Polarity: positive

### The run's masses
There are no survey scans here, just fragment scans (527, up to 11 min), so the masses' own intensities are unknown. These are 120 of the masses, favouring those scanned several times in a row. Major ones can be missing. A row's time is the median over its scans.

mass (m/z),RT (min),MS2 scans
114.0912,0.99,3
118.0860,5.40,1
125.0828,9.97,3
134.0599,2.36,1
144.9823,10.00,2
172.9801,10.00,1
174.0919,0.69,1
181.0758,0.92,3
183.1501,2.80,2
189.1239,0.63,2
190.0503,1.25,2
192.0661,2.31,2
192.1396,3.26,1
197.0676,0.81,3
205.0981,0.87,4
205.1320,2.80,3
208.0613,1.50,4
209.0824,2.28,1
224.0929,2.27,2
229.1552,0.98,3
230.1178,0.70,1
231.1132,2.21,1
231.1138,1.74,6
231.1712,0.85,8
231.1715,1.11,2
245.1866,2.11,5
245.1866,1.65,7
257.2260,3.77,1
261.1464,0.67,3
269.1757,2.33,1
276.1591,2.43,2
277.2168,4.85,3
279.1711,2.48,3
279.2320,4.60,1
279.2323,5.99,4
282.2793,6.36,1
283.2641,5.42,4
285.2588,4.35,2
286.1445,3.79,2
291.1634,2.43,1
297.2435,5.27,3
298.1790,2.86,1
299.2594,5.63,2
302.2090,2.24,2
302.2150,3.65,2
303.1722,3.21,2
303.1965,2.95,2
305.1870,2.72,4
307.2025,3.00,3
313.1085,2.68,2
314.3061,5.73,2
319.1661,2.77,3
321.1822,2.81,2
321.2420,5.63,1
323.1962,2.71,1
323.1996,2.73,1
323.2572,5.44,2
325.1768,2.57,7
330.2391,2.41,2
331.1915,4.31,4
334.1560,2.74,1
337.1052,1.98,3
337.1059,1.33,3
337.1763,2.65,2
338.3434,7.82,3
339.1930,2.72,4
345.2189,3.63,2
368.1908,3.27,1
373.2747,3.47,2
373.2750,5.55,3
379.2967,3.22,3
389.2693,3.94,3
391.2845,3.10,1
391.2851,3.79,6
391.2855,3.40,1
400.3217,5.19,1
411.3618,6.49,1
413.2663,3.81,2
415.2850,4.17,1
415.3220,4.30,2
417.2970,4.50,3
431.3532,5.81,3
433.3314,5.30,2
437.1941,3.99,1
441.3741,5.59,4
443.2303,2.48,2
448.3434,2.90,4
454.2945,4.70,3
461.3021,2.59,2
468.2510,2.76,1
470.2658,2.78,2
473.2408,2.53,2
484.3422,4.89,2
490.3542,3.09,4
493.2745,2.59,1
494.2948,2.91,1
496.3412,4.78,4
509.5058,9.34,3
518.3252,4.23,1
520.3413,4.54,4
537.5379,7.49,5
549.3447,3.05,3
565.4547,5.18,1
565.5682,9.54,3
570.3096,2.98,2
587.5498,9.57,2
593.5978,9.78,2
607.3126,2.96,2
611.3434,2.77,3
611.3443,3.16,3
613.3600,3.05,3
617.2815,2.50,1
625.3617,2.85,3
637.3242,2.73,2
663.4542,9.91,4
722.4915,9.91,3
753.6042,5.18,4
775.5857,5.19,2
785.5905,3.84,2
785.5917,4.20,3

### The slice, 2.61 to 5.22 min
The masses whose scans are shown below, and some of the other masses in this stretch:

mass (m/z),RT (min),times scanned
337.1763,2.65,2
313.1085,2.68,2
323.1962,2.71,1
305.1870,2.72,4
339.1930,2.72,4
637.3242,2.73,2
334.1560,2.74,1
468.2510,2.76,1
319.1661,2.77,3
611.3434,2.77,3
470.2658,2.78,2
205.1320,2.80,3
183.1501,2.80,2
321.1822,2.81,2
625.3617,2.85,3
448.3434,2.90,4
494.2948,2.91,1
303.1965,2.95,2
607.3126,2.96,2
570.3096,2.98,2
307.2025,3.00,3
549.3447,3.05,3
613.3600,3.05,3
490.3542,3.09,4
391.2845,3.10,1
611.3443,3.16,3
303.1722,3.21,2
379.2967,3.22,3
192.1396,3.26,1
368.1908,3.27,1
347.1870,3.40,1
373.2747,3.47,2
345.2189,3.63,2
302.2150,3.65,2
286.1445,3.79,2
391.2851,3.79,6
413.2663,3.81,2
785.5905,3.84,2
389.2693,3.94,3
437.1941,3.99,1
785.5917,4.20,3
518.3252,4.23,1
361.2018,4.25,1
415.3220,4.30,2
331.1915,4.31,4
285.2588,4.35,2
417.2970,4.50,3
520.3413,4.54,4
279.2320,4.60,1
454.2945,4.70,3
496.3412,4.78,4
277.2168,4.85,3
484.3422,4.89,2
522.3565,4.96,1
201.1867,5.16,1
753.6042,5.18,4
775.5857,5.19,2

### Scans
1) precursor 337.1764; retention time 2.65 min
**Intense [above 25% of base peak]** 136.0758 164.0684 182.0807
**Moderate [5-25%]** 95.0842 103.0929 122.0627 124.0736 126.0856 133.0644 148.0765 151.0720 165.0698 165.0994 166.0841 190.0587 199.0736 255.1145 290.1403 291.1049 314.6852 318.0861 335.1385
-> Ion C17H25N2O5+, likely [M+H]+ of C17H24N2O5; structure open. A better scan would help confirm this.
Fragment ions:
m/z 133.0644 C9H9O+
m/z 136.0758 C8H10NO+
m/z 148.0765 C9H10NO+
m/z 151.0720 C4H11N2O4+
m/z 182.0807 C9H12NO3+
m/z 290.1403 C16H20NO4+ loss of CH5NO

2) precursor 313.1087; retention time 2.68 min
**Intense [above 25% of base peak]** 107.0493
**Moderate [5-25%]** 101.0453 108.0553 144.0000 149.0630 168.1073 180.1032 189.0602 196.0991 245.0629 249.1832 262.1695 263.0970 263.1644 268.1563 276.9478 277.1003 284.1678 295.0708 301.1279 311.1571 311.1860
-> Tentative composition C18H17O5+. A better scan would help confirm this.
Fragment ions:
m/z 107.0493 C7H7O+

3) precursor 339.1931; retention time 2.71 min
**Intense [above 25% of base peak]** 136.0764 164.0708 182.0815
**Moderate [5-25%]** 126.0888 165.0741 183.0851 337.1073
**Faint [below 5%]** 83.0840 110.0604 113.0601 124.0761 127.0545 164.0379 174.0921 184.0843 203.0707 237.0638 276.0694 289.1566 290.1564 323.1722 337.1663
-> Tentative composition C17H27N2O5+. A better scan would help confirm this.
Fragment ions:
m/z 124.0761 C7H10NO+
m/z 136.0764 C8H10NO+
m/z 164.0708 C9H10NO2+
m/z 182.0815 C9H12NO3+

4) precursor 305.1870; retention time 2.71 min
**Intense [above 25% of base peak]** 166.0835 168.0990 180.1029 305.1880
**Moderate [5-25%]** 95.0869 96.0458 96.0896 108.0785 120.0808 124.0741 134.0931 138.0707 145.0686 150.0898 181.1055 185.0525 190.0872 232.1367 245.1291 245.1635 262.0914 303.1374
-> Composition C17H25N2O3+; not identified further. A better scan would help confirm this.

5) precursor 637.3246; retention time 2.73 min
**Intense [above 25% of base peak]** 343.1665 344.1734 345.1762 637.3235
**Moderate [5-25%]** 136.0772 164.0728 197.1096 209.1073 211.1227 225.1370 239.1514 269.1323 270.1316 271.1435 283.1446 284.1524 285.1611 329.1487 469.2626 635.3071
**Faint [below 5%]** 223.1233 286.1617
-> Tentative composition C34H45N4O8+. This ion alone may not settle the call.
Fragment ions:
m/z 209.1073 C14H13N2+
m/z 211.1227 C14H15N2+
m/z 223.1233 C15H15N2+
m/z 225.1370 C15H17N2+
m/z 271.1435 C16H19N2O2+
m/z 283.1446 C17H19N2O2+
m/z 284.1524 C17H20N2O2+•
m/z 285.1611 C17H21N2O2+
m/z 329.1487 C18H21N2O4+
m/z 469.2626 C22H37N4O7+
m/z 637.3235 C34H45N4O8+ (precursor)

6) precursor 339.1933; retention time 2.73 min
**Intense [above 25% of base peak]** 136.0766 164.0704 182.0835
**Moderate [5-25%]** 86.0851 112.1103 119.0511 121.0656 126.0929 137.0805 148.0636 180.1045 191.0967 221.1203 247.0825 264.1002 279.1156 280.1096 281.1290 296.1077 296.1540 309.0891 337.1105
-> Tentative composition C17H27N2O5+. A better scan would help confirm this.
Fragment ions:
m/z 121.0656 C8H9O+
m/z 136.0766 C8H10NO+
m/z 164.0704 C9H10NO2+
m/z 182.0835 C12H10N2+•

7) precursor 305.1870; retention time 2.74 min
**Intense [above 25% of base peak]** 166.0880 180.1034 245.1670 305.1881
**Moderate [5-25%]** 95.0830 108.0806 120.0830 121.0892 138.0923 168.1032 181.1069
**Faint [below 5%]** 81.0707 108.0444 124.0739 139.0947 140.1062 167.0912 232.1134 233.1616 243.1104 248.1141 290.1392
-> Tentative composition C17H25N2O3+. A better scan would help confirm this.

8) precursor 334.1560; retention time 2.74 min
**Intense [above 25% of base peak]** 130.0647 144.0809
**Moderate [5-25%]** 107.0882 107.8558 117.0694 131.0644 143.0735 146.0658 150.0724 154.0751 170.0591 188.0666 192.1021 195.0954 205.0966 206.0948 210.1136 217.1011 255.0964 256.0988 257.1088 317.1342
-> [M+H]+ of C20H19N3O2; a weak lead is O=C(O)C(Cc1c[nH]c2ccccc12)NCc1c[nH]c2ccccc12 or something close to it.
Chance of each structure for C20H19N3O2 [M+H]+:
O=C(O)C(Cc1c[nH]c2ccccc12)NCc1c[nH]c2ccccc12 6%
O=C(O)C(Cc1cc2ccccc2[nH]1)NCc1c[nH]c2ccccc12 5%
NC(Cc1c(Cc2c[nH]c3ccccc23)[nH]c2ccccc12)C(=O)O 3%
not listed 86%
Fragment ions:
m/z 117.0694 C9H9+
m/z 130.0647 C9H8N+
m/z 144.0809 C10H10N+
m/z 170.0591 C11H8NO+
m/z 192.1021 C11H14NO2+
m/z 205.0966 C11H13N2O2+
m/z 206.0948 C15H12N+
m/z 217.1011 C17H13+
m/z 257.1088 C18H13N2+ loss of C2H7NO2

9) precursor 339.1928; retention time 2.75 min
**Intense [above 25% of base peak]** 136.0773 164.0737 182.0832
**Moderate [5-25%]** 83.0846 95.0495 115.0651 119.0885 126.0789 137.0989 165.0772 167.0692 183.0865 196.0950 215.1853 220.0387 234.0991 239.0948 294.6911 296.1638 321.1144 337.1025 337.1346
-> Tentative composition C17H27N2O5+. A better scan would help confirm this. Much of the strong signal is not assigned to this ion.

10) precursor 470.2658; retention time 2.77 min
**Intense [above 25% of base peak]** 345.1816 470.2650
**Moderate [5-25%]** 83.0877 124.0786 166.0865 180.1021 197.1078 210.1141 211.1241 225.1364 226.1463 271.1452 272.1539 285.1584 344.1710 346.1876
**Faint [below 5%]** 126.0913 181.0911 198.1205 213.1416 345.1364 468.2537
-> Candidate ion formulas, none certain: C26H36N3O5+, score 0.17.

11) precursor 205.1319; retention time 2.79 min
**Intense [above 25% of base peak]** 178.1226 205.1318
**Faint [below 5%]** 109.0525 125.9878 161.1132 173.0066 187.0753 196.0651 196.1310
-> Composition C10H18N2NaO+; not identified further. A better scan would help confirm this.

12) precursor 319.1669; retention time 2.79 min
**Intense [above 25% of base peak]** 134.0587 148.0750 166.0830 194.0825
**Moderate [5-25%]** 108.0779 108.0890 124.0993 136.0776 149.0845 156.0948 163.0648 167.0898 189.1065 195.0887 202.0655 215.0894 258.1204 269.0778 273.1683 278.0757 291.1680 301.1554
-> Composition C17H23N2O4+; not identified further. A better scan would help confirm this.

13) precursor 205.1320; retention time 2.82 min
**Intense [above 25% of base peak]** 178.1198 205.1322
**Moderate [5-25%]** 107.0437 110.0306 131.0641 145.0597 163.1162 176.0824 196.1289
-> Composition C10H18N2NaO+; not identified further. A better scan would help confirm this.

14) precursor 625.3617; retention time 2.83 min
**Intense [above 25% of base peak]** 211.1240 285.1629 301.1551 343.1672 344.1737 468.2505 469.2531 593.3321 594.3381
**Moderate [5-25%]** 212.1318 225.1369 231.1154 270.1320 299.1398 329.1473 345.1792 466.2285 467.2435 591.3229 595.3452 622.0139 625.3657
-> Ion C34H49N4O7+, likely [M+H]+ of C34H48N4O7; structure open. A better scan would help confirm this.
Fragment ions:
m/z 211.1240 C14H15N2+
m/z 212.1318 C14H16N2+•
m/z 225.1369 C15H17N2+
m/z 231.1154 C18H15+
m/z 285.1629 C22H21+
m/z 299.1398 C17H19N2O3+
m/z 301.1551 C17H21N2O3+
m/z 344.1737 C22H22N3O+
m/z 467.2435 C28H35O6+
m/z 593.3321 C33H45N4O6+ loss of CH4O
m/z 595.3452 C33H47N4O6+ loss of CH2O
m/z 625.3657 C34H49N4O7+ (precursor)

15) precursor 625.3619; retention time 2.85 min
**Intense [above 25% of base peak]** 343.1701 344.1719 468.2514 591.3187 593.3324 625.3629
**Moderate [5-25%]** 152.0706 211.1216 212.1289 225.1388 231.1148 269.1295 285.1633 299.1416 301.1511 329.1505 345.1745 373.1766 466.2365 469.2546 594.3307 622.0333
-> Ion C34H49N4O7+, likely [M+H]+ of C34H48N4O7; structure open. A better scan would help confirm this.
Fragment ions:
m/z 152.0706 C8H10NO2+
m/z 211.1216 C14H15N2+
m/z 212.1289 C11H18NO3+
m/z 225.1388 C15H17N2+
m/z 269.1295 C16H17N2O2+
m/z 285.1633 C22H21+
m/z 299.1416 C22H19O+
m/z 301.1511 C12H21N4O5+
m/z 329.1505 C18H21N2O4+
m/z 343.1701 C24H23O2+
m/z 344.1719 C16H26NO7+
m/z 373.1766 C20H25N2O5+
m/z 466.2365 C31H32NO3+
m/z 591.3187 C33H43N4O6+
m/z 593.3324 C33H45N4O6+ loss of CH4O
m/z 625.3629 C34H49N4O7+ (precursor)

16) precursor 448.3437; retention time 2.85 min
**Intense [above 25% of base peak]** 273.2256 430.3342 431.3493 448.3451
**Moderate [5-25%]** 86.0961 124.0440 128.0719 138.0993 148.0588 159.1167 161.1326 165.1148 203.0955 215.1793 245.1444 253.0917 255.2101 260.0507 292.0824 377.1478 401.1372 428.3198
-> Composition C27H46NO4+; not identified further. A better scan would help confirm this.

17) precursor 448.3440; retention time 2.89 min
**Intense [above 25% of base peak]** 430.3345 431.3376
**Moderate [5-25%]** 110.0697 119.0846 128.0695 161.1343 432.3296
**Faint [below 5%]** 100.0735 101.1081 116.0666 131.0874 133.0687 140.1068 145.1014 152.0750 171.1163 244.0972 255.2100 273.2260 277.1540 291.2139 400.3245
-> Composition C27H46NO4+; not identified further. A better scan would help confirm this.

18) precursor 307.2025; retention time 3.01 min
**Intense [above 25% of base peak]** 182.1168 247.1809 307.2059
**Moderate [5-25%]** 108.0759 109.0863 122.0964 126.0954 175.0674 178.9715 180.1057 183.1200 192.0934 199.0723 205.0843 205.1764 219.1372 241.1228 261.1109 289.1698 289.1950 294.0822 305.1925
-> Tentative composition C17H27N2O3+.
Chance of each structure for C17H26N2O3 [M+H]+:
1,3-dicyclohexyl-5-methyl-1,3-diazinane-2,4,6-trione, CC1C(=O)N(C2CCCCC2)C(=O)N(C2CCCCC2)C1=O 15%
not listed 85%
Fragment ions:
m/z 122.0964 C8H12N+
m/z 182.1168 C10H16NO2+
m/z 205.0843 C12H13O3+
m/z 219.1372 C14H19O2+ loss of C3H8N2O
m/z 247.1809 C15H23N2O+ loss of C2H4O2

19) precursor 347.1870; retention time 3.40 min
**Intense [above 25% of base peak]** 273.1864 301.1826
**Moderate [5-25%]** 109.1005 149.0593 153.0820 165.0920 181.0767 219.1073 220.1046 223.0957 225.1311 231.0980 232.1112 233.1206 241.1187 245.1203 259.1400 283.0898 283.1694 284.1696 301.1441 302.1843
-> Tentative composition C20H27O5+.

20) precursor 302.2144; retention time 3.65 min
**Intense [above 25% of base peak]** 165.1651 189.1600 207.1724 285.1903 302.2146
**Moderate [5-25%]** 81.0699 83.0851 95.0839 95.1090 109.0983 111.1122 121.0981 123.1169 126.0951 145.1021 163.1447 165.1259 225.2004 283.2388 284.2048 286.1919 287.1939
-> Fragments with one fitting formula: 145.1021 C11H13+, 123.1169 C9H15+, 83.0851 C6H11+, 81.0699 C6H9+.

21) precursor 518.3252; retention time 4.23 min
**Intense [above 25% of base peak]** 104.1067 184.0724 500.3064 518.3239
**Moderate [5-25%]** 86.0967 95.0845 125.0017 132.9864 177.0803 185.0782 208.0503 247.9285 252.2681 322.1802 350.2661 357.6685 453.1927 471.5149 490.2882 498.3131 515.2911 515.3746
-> Level 3: LPC 18:3 | C26H48NO7P | [M+H]+.
Fragment ions:
m/z 86.0967 C5H12N+
m/z 95.0845 C7H11+
m/z 104.1067 C5H14NO+
m/z 184.0724 C5H15NO4P+
m/z 252.2681 C17H34N+
m/z 518.3239 C26H49NO7P+ (precursor)

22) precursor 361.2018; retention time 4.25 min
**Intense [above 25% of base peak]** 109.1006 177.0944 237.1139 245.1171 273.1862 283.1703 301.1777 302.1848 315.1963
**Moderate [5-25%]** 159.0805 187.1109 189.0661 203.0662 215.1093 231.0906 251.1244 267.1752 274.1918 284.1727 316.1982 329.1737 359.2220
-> Losses from the precursor: CH4O to 329.1737, CH2O2 to 315.1963. Fragments with one fitting formula: 109.1006 C8H13+.

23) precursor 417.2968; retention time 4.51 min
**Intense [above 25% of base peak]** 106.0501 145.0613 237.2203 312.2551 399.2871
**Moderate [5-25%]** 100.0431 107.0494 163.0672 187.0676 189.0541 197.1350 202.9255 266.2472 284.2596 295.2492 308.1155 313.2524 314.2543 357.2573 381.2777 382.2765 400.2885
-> Ion C21H41N2O6+, likely [M+H]+ of C21H40N2O6; structure open. Likely class: Carboxylic acids and derivatives.
Chance of each structure for C21H40N2O6 [M+H]+:
CCCCCCCCCCCCCC(O)CC(=O)NCC(=O)NC(CO)C(=O)O (in silico) 20%
CC(C)CCCCCCCCCCC(O)CC(=O)NCC(=O)NC(CO)C(=O)O (in silico) 4%
not listed 76%
Fragment ions:
m/z 106.0501 C3H8NO3+
m/z 107.0494 C7H7O+
m/z 145.0613 C5H9N2O3+
m/z 189.0541 C11H9O3+
m/z 237.2203 C16H29O+
m/z 266.2472 C17H32NO+
m/z 284.2596 C17H34NO2+
m/z 312.2551 C18H34NO3+
m/z 399.2871 C21H39N2O5+ loss of H2O

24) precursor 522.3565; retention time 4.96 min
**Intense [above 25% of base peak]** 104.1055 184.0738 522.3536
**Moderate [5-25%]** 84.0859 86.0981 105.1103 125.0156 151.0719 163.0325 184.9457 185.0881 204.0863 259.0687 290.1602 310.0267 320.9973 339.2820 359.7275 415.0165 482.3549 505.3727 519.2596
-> LPC 18:1, C26H52NO7P, [M+H]+; lysophosphatidylcholine by its class-specific fragments.
Fragment ions:
m/z 184.0738 C5H15NO4P+
m/z 522.3536 C26H53NO7P+ (precursor)

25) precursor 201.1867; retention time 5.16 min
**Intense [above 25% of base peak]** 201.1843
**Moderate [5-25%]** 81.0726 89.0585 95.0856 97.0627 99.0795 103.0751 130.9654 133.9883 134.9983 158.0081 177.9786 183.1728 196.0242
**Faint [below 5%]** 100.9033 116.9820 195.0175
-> Not annotated.

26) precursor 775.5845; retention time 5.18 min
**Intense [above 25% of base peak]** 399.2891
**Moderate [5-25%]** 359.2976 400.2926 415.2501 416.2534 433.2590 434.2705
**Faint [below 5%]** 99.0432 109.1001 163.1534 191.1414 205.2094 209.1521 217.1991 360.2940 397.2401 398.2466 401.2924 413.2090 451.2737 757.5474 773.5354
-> Composition C48H80NaO6+; not identified further. Likely class: Steroids and steroid derivatives.
Fragment ions:
m/z 415.2501 C25H35O5+
m/z 433.2590 C25H37O6+

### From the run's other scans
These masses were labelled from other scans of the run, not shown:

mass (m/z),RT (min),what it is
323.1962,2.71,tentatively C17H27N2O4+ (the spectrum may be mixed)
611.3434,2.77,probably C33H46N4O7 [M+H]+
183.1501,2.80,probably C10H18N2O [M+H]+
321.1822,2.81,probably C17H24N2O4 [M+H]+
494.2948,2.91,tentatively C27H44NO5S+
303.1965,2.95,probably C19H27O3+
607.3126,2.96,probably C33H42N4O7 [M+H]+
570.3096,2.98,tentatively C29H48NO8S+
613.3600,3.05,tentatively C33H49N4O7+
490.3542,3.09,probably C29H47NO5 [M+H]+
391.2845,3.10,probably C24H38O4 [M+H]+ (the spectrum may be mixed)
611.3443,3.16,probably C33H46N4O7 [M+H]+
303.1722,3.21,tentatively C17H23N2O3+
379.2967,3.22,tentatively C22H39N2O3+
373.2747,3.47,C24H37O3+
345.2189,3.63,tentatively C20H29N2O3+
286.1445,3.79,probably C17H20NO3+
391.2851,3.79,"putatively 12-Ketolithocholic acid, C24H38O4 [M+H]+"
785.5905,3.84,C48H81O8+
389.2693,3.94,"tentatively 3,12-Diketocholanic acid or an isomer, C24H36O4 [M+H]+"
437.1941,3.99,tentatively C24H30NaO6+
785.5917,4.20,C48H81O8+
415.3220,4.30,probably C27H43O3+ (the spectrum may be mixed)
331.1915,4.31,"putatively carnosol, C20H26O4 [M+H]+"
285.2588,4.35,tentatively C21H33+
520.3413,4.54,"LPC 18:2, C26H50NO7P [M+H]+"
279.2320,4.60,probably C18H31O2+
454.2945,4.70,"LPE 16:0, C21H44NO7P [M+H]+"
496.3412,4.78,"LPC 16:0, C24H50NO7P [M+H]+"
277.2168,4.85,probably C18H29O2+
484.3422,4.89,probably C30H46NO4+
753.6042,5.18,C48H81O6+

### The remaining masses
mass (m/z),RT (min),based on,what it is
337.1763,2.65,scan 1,probably C17H24N2O5 [M+H]+
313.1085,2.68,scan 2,tentatively C18H17O5+
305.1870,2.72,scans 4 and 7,probably C17H25N2O3+
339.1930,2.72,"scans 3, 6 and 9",tentatively C17H27N2O5+
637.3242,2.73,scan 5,tentatively C34H45N4O8+
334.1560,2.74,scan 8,"tentatively O=C(O)C(Cc1c[nH]c2ccccc12)NCc1c[nH]c2ccccc12 or an isomer, C20H19N3O2 [M+H]+"
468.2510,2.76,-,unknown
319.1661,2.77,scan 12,probably C17H23N2O4+
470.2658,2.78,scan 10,unknown
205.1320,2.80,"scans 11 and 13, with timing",probably [M+Na]+ of the molecule that gives 183.1501 (C10H18N2O)
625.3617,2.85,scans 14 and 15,probably C34H48N4O7 [M+H]+
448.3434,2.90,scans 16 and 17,probably C27H46NO4+
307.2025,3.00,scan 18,tentatively C17H27N2O3+
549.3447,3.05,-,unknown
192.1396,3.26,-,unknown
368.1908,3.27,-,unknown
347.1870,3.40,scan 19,tentatively C20H27O5+
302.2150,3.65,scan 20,unknown
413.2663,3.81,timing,probably [M+Na]+ of the molecule that gives 391.2851 (putatively 12-Ketolithocholic acid)
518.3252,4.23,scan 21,"LPC 18:3, C26H48NO7P [M+H]+"
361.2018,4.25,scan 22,unknown
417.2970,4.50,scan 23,probably C21H40N2O6 [M+H]+
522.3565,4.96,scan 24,"LPC 18:1, C26H52NO7P [M+H]+"
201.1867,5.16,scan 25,unknown
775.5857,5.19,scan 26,C48H80NaO6+

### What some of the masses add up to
- At 2.80 min, 2 masses probably come from one molecule, C10H18N2O: 183.1501 [M+H]+ and 205.1320 [M+Na]+.
- At 3.79 min, 2 masses probably come from one molecule, putatively 12-Ketolithocholic acid (C24H38O4): 391.2851 [M+H]+ and 413.2663 [M+Na]+.